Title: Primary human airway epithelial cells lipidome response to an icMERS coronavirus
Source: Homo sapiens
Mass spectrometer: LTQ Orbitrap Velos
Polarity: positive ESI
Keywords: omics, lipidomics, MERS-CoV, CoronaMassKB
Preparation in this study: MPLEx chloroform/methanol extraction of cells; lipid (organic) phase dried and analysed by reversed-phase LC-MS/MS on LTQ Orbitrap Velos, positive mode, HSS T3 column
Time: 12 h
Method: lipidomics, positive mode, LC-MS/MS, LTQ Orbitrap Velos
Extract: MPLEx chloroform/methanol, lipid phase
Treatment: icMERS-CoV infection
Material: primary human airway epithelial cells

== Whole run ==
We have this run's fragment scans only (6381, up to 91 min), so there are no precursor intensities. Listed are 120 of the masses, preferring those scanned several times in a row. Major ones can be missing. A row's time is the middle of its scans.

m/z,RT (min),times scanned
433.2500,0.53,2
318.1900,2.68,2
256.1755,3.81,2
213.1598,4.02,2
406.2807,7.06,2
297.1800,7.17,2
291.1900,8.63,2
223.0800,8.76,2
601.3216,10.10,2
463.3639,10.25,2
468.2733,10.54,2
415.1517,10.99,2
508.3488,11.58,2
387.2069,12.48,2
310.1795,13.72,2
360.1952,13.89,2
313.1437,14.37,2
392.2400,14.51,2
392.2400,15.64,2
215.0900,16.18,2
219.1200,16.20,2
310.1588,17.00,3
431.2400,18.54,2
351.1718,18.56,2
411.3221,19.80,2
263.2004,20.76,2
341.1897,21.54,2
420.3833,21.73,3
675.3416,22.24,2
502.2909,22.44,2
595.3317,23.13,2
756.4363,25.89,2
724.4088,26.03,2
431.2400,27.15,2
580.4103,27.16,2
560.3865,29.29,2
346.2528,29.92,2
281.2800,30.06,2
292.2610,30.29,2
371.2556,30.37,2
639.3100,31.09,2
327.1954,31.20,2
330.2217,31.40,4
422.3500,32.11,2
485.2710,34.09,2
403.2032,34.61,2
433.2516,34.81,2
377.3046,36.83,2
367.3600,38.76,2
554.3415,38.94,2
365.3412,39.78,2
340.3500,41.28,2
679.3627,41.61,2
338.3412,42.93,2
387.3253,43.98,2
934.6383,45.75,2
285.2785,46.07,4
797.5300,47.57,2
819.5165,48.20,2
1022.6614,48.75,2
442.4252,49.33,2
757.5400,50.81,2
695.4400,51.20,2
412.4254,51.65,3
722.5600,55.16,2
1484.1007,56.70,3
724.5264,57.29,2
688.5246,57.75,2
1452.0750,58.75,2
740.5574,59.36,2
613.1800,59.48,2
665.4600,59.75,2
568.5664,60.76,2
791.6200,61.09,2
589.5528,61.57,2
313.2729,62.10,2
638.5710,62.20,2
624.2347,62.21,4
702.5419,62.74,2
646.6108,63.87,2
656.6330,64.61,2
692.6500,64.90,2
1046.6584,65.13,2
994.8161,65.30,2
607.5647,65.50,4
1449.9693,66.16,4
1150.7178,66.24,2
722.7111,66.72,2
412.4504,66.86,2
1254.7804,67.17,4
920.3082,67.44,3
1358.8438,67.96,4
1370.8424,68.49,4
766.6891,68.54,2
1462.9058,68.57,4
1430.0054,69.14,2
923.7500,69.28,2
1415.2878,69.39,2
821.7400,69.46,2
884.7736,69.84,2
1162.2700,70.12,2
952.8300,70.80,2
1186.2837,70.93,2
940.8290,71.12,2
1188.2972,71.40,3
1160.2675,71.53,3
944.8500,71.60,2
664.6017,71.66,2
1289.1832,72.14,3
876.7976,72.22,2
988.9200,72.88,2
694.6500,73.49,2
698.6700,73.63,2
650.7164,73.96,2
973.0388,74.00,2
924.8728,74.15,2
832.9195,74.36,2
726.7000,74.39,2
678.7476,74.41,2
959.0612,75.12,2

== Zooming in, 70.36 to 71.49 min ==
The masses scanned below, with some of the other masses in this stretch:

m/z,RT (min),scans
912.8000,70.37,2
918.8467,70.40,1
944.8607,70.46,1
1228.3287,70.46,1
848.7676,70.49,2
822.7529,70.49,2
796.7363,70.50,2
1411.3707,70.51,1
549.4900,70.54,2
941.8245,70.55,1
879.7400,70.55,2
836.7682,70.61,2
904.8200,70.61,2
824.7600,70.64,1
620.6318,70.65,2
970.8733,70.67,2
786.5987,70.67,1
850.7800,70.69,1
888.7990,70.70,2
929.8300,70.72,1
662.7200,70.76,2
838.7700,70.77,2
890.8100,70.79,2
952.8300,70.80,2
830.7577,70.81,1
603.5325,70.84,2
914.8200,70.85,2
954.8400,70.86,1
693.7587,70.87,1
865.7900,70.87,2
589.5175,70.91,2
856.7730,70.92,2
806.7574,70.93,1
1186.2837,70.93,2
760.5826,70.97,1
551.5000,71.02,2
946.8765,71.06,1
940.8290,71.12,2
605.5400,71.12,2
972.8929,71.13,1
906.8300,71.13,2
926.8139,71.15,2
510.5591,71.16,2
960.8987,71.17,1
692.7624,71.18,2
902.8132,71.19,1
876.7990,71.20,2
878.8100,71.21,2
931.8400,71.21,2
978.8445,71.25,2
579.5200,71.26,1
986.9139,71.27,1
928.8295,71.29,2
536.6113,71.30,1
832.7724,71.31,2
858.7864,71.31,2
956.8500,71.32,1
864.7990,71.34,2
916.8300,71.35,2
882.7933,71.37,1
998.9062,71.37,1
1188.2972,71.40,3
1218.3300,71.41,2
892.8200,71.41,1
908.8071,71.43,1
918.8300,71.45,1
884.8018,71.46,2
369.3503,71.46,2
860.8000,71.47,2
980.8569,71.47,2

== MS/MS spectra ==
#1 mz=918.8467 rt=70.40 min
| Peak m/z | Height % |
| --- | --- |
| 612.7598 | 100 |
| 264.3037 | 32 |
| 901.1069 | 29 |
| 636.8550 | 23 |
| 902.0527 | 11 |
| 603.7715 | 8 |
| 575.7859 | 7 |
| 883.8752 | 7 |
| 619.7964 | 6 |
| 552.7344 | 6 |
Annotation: Tentative composition C58H112NO6+.

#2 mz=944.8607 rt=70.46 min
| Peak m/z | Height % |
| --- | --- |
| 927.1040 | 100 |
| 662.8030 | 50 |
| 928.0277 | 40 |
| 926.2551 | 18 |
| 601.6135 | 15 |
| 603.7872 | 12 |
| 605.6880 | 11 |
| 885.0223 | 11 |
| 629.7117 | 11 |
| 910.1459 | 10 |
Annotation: Tentative composition C60H114NO6+.

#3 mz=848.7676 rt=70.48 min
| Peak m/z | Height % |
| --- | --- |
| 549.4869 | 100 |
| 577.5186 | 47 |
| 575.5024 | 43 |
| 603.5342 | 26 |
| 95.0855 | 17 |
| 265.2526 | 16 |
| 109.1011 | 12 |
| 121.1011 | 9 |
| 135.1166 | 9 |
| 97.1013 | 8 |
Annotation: Lipid: TG 50:2 (C53H98O6, [M+NH4]+).
Peak formulas, by exact mass:
  95.0855 C7H11+
  97.1013 C7H13+
  109.1011 C8H13+
  121.1011 C9H13+
  135.1166 C10H15+
  265.2526 C18H33O+
  549.4869 C35H65O4+
  575.5024 C37H67O4+
  577.5186 C37H69O4+
  603.5342 C39H71O4+

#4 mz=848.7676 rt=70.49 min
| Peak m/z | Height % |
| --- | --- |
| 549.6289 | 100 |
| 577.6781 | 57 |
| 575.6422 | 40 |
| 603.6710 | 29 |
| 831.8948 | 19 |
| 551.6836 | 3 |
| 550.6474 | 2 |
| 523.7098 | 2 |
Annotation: Composition C53H102NO6+; not identified further. A better scan would help confirm this.

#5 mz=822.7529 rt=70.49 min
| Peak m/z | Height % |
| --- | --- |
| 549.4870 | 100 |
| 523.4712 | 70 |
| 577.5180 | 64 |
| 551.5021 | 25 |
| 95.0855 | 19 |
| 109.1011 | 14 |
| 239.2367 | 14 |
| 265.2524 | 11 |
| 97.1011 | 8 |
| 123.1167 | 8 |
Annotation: triacylglycerol; TG 48:1; C51H96O6; [M+NH4]+.
Peak formulas, by exact mass:
  95.0855 C7H11+
  97.1011 C7H13+
  109.1011 C8H13+
  123.1167 C9H15+
  239.2367 C16H31O+
  265.2524 C18H33O+
  523.4712 C33H63O4+
  549.4870 C35H65O4+
  551.5021 C35H67O4+
  577.5180 C37H69O4+

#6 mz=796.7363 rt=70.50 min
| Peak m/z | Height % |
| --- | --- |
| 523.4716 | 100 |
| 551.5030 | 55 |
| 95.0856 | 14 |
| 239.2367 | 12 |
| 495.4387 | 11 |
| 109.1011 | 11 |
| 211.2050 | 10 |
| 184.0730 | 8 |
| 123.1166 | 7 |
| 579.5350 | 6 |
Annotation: [M+NH4]+ of TG 46:0, C49H94O6 (rule-based lipid annotation).
Peak formulas, by exact mass:
  95.0856 C7H11+
  109.1011 C8H13+
  123.1166 C9H15+
  211.2050 C14H27O+
  239.2367 C16H31O+
  495.4387 C31H59O4+
  523.4716 C33H63O4+
  551.5030 C35H67O4+
  579.5350 C37H71O4+

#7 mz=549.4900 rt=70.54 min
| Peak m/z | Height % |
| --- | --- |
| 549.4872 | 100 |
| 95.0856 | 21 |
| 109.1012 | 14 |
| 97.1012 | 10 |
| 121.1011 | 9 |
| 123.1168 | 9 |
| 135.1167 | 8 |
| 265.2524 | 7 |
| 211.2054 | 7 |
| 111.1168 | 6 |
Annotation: Ion C35H65O4+, likely [M+H-H2O]+ of C35H66O5; structure open.
Peak formulas, by exact mass:
  95.0856 C7H11+
  97.1012 C7H13+
  109.1012 C8H13+
  111.1168 C8H15+
  121.1011 C9H13+
  123.1168 C9H15+
  135.1167 C10H15+
  211.2054 C14H27O+
  265.2524 C18H33O+
  549.4872 precursor

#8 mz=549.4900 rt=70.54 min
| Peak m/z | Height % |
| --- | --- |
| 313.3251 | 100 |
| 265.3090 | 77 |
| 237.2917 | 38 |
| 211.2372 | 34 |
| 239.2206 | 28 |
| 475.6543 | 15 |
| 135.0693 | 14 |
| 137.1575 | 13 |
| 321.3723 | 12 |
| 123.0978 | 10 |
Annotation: Composition C35H65O4+; not identified further. A better scan would help confirm this.

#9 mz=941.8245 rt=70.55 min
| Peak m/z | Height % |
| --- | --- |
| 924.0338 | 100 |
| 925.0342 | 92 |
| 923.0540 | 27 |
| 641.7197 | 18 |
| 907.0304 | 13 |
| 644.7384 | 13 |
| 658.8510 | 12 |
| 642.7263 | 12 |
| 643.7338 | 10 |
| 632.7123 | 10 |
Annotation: Tentative composition C59H109N2O6+. Another ion of the same compound would help confirm this. Much of the strong signal is not assigned to this ion.

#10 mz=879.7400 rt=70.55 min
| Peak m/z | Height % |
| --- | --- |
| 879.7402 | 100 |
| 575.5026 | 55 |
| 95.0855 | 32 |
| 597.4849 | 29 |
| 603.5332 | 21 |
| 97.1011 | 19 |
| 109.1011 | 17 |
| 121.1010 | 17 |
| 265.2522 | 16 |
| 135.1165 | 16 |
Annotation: Tentative composition C55H100NaO6+.
Peak formulas, by exact mass:
  95.0855 C7H11+
  97.1011 C7H13+
  109.1011 C8H13+
  121.1010 C9H13+
  135.1165 C10H15+
  265.2522 C18H33O+
  879.7402 precursor

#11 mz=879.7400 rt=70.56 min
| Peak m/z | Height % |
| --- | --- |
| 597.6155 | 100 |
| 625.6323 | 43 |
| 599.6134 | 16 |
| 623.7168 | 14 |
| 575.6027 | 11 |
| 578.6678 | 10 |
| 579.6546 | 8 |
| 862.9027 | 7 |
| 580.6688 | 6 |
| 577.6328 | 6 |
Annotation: Tentative composition C55H100NaO6+.
Peak formulas, by exact mass:
  597.6155 C39H81O3+

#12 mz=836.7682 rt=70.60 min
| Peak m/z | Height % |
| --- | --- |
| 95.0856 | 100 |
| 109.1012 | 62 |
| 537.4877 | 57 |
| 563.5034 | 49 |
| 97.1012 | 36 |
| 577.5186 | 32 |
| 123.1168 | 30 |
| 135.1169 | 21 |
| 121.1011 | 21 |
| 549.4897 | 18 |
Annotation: Level 3: TG 49:1 | C52H98O6 | [M+NH4]+. Sum composition; the individual chains are not resolved.
Peak formulas, by exact mass:
  95.0856 C7H11+
  97.1012 C7H13+
  109.1012 C8H13+
  121.1011 C9H13+
  123.1168 C9H15+
  135.1169 C10H15+
  537.4877 C34H65O4+
  549.4897 C35H65O4+
  563.5034 C36H67O4+
  577.5186 C37H69O4+

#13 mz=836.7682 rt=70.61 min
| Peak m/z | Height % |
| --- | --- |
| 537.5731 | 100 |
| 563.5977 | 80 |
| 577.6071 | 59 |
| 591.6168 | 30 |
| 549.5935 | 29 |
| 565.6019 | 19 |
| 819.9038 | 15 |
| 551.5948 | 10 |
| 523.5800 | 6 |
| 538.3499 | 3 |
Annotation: Composition C52H102NO6+; not identified further. A better scan would help confirm this.

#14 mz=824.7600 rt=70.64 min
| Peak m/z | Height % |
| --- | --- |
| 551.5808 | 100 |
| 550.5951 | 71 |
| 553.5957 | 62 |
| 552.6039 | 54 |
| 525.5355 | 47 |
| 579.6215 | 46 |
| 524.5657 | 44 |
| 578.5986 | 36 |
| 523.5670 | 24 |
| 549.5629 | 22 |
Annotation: Tentative composition C51H100NO6+. The selected precursor is its M+2 isotope peak.

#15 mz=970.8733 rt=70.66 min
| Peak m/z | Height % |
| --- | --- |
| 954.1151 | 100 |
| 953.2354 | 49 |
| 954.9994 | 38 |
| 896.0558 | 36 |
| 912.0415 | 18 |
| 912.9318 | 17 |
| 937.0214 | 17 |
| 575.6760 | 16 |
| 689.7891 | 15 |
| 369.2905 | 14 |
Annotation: Tentative composition C62H116NO6+. A better scan would help confirm this. Much of the strong signal is not assigned to this ion.

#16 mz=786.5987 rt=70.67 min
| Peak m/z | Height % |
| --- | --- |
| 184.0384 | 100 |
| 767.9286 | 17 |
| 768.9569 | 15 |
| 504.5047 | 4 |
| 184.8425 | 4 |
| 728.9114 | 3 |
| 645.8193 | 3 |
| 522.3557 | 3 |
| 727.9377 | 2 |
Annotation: Tentative composition C44H85NO8P+. Likely class: Glycerophospholipids.
Peak formulas, by exact mass:
  184.0384 C11H6NO2+

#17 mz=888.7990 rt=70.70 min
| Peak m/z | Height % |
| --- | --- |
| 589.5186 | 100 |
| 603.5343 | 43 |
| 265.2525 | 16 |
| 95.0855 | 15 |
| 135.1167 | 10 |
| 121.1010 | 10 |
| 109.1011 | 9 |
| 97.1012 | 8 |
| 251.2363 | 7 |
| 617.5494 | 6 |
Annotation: [M+NH4]+ of TG 53:3, C56H102O6 (rule-based lipid annotation). Sum composition; the individual chains are not resolved.
Peak formulas, by exact mass:
  95.0855 C7H11+
  97.1012 C7H13+
  109.1011 C8H13+
  121.1010 C9H13+
  135.1167 C10H15+
  251.2363 C17H31O+
  265.2525 C18H33O+
  589.5186 C38H69O4+
  603.5343 C39H71O4+
  617.5494 C40H73O4+

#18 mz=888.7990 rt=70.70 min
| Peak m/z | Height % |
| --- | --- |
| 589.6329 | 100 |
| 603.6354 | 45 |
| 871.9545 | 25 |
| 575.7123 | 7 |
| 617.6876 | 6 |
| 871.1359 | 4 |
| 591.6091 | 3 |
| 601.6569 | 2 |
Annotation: Composition C56H106NO6+; not identified further. A better scan would help confirm this.

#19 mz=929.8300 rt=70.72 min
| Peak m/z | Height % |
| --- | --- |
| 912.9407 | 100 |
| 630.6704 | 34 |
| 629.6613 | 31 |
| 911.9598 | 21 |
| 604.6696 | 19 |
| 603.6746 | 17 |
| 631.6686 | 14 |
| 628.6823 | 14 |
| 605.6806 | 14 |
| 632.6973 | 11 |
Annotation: Tentative composition C58H109N2O6+. Another ion of the same compound would help confirm this.

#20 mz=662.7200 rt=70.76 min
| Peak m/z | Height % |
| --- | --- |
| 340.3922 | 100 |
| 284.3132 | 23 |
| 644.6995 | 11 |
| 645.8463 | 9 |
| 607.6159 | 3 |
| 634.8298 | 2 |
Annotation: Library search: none. Tentative formulas, best first: C45H92NO+, score 0.16.

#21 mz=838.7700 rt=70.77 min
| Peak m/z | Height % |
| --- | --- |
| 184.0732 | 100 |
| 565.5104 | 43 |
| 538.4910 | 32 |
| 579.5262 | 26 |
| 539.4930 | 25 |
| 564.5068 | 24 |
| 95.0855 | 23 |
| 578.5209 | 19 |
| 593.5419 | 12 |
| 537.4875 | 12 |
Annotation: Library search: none. Formula: undetermined. Fragments with one fitting formula: 95.0855 C7H11+.

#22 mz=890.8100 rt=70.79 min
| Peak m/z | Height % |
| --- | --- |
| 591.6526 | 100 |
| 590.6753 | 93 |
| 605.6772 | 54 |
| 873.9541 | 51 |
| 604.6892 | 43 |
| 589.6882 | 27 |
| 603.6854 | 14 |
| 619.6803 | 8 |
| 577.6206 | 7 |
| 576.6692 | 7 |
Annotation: Tentative composition C56H106NO6+. The selected precursor is its M+2 isotope peak.

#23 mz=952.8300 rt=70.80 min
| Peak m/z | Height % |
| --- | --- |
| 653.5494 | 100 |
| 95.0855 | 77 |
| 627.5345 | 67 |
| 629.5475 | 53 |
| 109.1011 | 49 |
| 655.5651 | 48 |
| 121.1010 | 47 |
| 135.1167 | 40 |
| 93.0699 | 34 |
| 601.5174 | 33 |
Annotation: Lipid: TG 58:6 (C61H106O6, [M+NH4]+).
Peak formulas, by exact mass:
  93.0699 C7H9+
  95.0855 C7H11+
  109.1011 C8H13+
  121.1010 C9H13+
  135.1167 C10H15+
  601.5174 C39H69O4+
  627.5345 C41H71O4+
  629.5475 C41H73O4+
  653.5494 C43H73O4+
  655.5651 C43H75O4+

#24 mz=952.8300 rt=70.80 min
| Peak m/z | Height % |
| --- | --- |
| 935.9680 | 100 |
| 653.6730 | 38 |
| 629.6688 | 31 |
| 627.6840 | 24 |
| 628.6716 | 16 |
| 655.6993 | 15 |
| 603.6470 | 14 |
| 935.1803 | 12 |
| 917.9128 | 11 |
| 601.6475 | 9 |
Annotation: Tentative composition C61H110NO6+.

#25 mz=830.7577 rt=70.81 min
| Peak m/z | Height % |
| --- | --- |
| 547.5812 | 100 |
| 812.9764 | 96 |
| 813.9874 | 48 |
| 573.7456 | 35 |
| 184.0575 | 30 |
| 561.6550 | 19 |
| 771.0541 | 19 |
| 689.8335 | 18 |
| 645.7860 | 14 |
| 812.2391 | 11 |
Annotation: Tentative composition C53H100NO5+.

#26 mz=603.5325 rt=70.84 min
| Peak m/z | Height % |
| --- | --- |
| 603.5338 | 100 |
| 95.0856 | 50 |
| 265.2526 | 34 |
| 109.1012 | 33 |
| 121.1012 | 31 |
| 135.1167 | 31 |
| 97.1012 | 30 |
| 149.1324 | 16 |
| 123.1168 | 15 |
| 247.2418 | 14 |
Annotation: Composition C39H71O4+; not identified further.
Peak formulas, by exact mass:
  95.0856 C7H11+
  97.1012 C7H13+
  109.1012 C8H13+
  121.1012 C9H13+
  123.1168 C9H15+
  135.1167 C10H15+
  149.1324 C11H17+
  247.2418 C18H31+
  265.2526 C18H33O+
  603.5338 precursor

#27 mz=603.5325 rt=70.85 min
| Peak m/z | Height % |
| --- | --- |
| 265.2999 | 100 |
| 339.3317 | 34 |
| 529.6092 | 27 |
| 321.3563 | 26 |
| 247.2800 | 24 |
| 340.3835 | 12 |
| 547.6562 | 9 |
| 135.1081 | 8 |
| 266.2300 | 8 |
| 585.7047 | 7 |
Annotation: Composition C39H71O4+; not identified further. A better scan would help confirm this.

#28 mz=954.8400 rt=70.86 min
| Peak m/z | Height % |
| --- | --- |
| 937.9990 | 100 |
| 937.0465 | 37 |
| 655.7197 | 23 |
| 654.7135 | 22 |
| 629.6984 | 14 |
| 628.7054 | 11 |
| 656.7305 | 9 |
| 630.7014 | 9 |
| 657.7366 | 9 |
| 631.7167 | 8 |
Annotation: Tentative composition C61H110NO6+. The selected precursor is its M+2 isotope peak.

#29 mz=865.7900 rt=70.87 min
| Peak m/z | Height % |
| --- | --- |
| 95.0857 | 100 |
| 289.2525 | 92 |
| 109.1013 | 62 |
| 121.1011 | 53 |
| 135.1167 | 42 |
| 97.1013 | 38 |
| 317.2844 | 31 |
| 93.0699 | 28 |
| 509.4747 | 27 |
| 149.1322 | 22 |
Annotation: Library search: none. Formula: undetermined. Fragments with one fitting formula: 149.1322 C11H17+, 135.1167 C10H15+, 121.1011 C9H13+, 109.1013 C8H13+, 97.1013 C7H13+, 95.0857 C7H11+, 93.0699 C7H9+.

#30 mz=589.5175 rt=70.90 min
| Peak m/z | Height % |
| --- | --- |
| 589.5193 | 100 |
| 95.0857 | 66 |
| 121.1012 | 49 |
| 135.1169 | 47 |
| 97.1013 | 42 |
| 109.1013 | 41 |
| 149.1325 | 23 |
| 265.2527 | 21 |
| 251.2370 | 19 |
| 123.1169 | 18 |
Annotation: Ion C38H69O4+, likely [M+H-H2O]+ of C38H70O5; structure open.
Peak formulas, by exact mass:
  95.0857 C7H11+
  97.1013 C7H13+
  109.1013 C8H13+
  121.1012 C9H13+
  123.1169 C9H15+
  135.1169 C10H15+
  149.1325 C11H17+
  251.2370 C17H31O+
  265.2527 C18H33O+
  589.5193 precursor

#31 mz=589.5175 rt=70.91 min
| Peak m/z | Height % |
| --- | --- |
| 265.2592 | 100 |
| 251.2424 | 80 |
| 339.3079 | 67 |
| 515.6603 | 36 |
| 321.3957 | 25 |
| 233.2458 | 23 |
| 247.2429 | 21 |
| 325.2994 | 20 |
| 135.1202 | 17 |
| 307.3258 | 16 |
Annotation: Composition C38H69O4+; not identified further. A better scan would help confirm this.

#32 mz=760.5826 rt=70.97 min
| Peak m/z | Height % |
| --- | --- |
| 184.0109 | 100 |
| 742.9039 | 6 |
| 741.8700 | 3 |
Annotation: Tentative composition C42H83NO8P+. A better scan would help confirm this. Much of the strong signal is not assigned to this ion.

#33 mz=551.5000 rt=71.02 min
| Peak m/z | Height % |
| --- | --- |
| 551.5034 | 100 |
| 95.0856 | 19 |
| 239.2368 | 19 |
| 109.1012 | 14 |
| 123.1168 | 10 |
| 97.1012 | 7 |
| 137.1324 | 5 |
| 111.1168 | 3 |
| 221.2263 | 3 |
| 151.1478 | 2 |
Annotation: Composition C35H67O4+; not identified further.
Peak formulas, by exact mass:
  95.0856 C7H11+
  97.1012 C7H13+
  109.1012 C8H13+
  111.1168 C8H15+
  123.1168 C9H15+
  137.1324 C10H17+
  151.1478 C11H19+
  221.2263 C16H29+
  239.2368 C16H31O+
  551.5034 precursor

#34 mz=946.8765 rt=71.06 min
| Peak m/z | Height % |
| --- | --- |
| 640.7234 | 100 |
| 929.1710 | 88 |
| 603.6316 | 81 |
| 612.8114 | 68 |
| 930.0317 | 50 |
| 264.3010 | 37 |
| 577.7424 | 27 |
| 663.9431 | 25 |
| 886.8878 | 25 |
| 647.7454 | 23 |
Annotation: Tentative composition C60H116NO6+.

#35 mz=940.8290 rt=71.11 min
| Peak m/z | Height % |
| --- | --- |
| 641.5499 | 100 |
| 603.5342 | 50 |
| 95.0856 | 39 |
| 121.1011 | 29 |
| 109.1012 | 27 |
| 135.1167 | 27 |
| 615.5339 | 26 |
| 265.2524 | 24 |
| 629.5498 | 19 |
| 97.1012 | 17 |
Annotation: Lipid: TG 57:5 (C60H106O6, [M+NH4]+). Sum composition; the individual chains are not resolved.
Peak formulas, by exact mass:
  95.0856 C7H11+
  97.1012 C7H13+
  109.1012 C8H13+
  121.1011 C9H13+
  135.1167 C10H15+
  265.2524 C18H33O+
  603.5342 C39H71O4+
  615.5339 C40H71O4+
  629.5498 C41H73O4+
  641.5499 C42H73O4+

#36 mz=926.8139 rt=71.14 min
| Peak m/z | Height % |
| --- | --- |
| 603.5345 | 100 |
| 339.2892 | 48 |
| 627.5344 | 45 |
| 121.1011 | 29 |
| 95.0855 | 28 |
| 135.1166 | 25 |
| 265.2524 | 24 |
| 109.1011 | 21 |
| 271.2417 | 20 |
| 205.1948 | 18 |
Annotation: Lipid: TG 56:5 (C59H104O6, [M+NH4]+). Sum composition; the individual chains are not resolved.
Peak formulas, by exact mass:
  95.0855 C7H11+
  109.1011 C8H13+
  121.1011 C9H13+
  135.1166 C10H15+
  205.1948 C15H25+
  265.2524 C18H33O+
  271.2417 C20H31+
  339.2892 C21H39O3+
  603.5345 C39H71O4+
  627.5344 C41H71O4+

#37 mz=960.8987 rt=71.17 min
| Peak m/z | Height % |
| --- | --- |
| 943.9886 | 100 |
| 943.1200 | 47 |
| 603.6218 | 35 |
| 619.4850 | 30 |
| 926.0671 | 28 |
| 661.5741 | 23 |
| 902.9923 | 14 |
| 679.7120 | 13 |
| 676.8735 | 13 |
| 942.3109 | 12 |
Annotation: Tentative composition C61H118NO6+. A better scan would help confirm this.

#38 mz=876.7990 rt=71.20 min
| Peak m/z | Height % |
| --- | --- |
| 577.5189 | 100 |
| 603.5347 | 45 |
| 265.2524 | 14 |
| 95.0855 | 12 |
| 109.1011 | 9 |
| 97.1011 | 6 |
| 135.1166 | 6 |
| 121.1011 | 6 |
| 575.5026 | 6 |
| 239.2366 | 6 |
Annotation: Level 3: TG 52:2 | C55H102O6 | [M+NH4]+.
Peak formulas, by exact mass:
  95.0855 C7H11+
  97.1011 C7H13+
  109.1011 C8H13+
  121.1011 C9H13+
  135.1166 C10H15+
  239.2366 C16H31O+
  265.2524 C18H33O+
  575.5026 C37H67O4+
  577.5189 C37H69O4+
  603.5347 C39H71O4+

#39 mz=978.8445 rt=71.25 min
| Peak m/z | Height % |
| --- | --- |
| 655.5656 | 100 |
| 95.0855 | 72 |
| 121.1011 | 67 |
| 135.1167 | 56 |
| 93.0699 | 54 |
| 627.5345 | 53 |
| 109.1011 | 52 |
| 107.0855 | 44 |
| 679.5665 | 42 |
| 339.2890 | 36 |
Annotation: [M+NH4]+ of TG 60:7, C63H108O6 (rule-based lipid annotation).
Peak formulas, by exact mass:
  93.0699 C7H9+
  95.0855 C7H11+
  107.0855 C8H11+
  109.1011 C8H13+
  121.1011 C9H13+
  135.1167 C10H15+
  339.2890 C21H39O3+
  627.5345 C41H71O4+
  655.5656 C43H75O4+
  679.5665 C45H75O4+

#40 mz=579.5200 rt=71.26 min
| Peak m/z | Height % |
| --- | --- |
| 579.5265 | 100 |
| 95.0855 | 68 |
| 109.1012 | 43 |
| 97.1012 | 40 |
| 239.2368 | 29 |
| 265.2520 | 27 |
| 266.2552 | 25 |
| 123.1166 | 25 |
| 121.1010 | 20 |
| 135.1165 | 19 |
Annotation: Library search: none. Formula: undetermined. Fragments with one fitting formula: 135.1165 C10H15+, 123.1166 C9H15+, 121.1010 C9H13+, 109.1012 C8H13+, 97.1012 C7H13+, 95.0855 C7H11+.

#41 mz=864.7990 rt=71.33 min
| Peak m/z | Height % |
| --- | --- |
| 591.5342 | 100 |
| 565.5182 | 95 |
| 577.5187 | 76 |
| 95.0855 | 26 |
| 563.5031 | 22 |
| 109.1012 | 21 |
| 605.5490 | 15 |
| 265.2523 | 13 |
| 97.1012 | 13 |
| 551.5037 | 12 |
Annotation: Lipid: TG 51:1 (C54H102O6, [M+NH4]+). Only the total of carbons and double bonds is known.
Peak formulas, by exact mass:
  95.0855 C7H11+
  97.1012 C7H13+
  109.1012 C8H13+
  265.2523 C18H33O+
  551.5037 C35H67O4+
  563.5031 C36H67O4+
  565.5182 C36H69O4+
  577.5187 C37H69O4+
  591.5342 C38H71O4+
  605.5490 C39H73O4+

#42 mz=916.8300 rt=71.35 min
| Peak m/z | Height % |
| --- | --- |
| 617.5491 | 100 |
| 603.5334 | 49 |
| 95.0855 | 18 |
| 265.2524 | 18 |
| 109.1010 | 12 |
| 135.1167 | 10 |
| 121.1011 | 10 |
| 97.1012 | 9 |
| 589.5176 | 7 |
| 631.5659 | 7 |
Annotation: Level 3: TG 55:3 | C58H106O6 | [M+NH4]+.
Peak formulas, by exact mass:
  95.0855 C7H11+
  97.1012 C7H13+
  109.1010 C8H13+
  121.1011 C9H13+
  135.1167 C10H15+
  265.2524 C18H33O+
  589.5176 C38H69O4+
  603.5334 C39H71O4+
  617.5491 C40H73O4+
  631.5659 C41H75O4+

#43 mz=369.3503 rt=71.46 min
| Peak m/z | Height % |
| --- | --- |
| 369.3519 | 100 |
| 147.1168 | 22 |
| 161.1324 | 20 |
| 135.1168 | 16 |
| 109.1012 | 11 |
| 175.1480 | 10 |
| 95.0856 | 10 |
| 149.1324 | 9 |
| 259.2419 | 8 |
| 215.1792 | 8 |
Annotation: Composition C27H45+; not identified further.
Peak formulas, by exact mass:
  95.0856 C7H11+
  109.1012 C8H13+
  135.1168 C10H15+
  147.1168 C11H15+
  149.1324 C11H17+
  161.1324 C12H17+
  175.1480 C13H19+ (C14H26 lost)
  215.1792 C16H23+ (C11H22 lost)
  259.2419 C19H31+ (C8H14 lost)
  369.3519 precursor

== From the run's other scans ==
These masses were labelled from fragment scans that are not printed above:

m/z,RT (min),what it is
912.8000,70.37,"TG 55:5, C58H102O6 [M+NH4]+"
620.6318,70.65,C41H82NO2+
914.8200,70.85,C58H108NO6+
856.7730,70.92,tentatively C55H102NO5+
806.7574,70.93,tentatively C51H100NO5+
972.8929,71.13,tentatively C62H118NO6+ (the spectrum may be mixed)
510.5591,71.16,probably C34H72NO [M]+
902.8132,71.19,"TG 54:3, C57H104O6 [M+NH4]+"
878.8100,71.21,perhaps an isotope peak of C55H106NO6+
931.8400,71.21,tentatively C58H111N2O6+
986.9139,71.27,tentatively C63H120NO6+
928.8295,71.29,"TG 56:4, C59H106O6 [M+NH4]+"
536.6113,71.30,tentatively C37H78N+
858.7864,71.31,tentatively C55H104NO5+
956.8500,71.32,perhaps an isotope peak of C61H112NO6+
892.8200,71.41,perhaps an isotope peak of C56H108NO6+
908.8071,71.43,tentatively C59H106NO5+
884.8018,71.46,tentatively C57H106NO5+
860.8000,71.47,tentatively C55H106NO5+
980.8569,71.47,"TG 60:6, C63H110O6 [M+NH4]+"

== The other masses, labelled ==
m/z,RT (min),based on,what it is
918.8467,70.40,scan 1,tentatively C58H112NO6+
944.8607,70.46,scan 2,tentatively C60H114NO6+
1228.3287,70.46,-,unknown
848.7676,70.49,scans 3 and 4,"TG 50:2, C53H98O6 [M+NH4]+"
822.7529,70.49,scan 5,"TG 48:1, C51H96O6 [M+NH4]+"
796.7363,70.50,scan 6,"TG 46:0, C49H94O6 [M+NH4]+"
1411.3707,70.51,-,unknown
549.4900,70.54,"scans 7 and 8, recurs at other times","probably C35H66O5 [M+H-H2O]+ (perhaps background, or a peak's tail)"
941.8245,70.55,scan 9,tentatively C59H109N2O6+ (the spectrum may be mixed)
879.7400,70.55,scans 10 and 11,tentatively C55H100NaO6+
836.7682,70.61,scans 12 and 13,"TG 49:1, C52H98O6 [M+NH4]+"
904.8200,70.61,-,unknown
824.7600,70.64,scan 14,perhaps an isotope peak of C51H100NO6+
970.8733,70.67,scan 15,tentatively C62H116NO6+ (the spectrum may be mixed)
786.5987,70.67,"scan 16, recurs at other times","tentatively C44H85NO8P+ (perhaps background, or a peak's tail)"
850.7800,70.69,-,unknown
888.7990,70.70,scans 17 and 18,"TG 53:3, C56H102O6 [M+NH4]+"
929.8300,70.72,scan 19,tentatively C58H109N2O6+
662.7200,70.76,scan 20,unknown
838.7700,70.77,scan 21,unknown
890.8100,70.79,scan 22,perhaps an isotope peak of C56H106NO6+
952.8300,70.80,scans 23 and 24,"TG 58:6, C61H106O6 [M+NH4]+"
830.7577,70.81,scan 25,tentatively C53H100NO5+
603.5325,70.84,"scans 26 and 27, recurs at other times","C39H71O4+ (perhaps background, or a peak's tail)"
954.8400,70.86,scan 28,perhaps an isotope peak of C61H110NO6+
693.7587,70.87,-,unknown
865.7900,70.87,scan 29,unknown
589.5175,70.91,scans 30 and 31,probably C38H70O5 [M+H-H2O]+
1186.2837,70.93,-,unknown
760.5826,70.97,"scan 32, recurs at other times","tentatively C42H83NO8P+ (the spectrum may be mixed) (perhaps background, or a peak's tail)"
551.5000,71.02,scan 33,C35H67O4+
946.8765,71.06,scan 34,tentatively C60H116NO6+
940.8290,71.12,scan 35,"TG 57:5, C60H106O6 [M+NH4]+"
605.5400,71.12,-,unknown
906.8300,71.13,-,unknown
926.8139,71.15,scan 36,"TG 56:5, C59H104O6 [M+NH4]+"
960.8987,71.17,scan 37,tentatively C61H118NO6+
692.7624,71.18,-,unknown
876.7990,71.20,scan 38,"TG 52:2, C55H102O6 [M+NH4]+"
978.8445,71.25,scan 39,"TG 60:7, C63H108O6 [M+NH4]+"
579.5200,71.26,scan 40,unknown
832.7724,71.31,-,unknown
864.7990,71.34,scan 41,"TG 51:1, C54H102O6 [M+NH4]+"
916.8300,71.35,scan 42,"TG 55:3, C58H106O6 [M+NH4]+"
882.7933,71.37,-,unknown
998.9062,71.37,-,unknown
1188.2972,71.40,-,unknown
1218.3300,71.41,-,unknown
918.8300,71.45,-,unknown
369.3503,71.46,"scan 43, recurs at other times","C27H45+ (perhaps background, or a peak's tail)"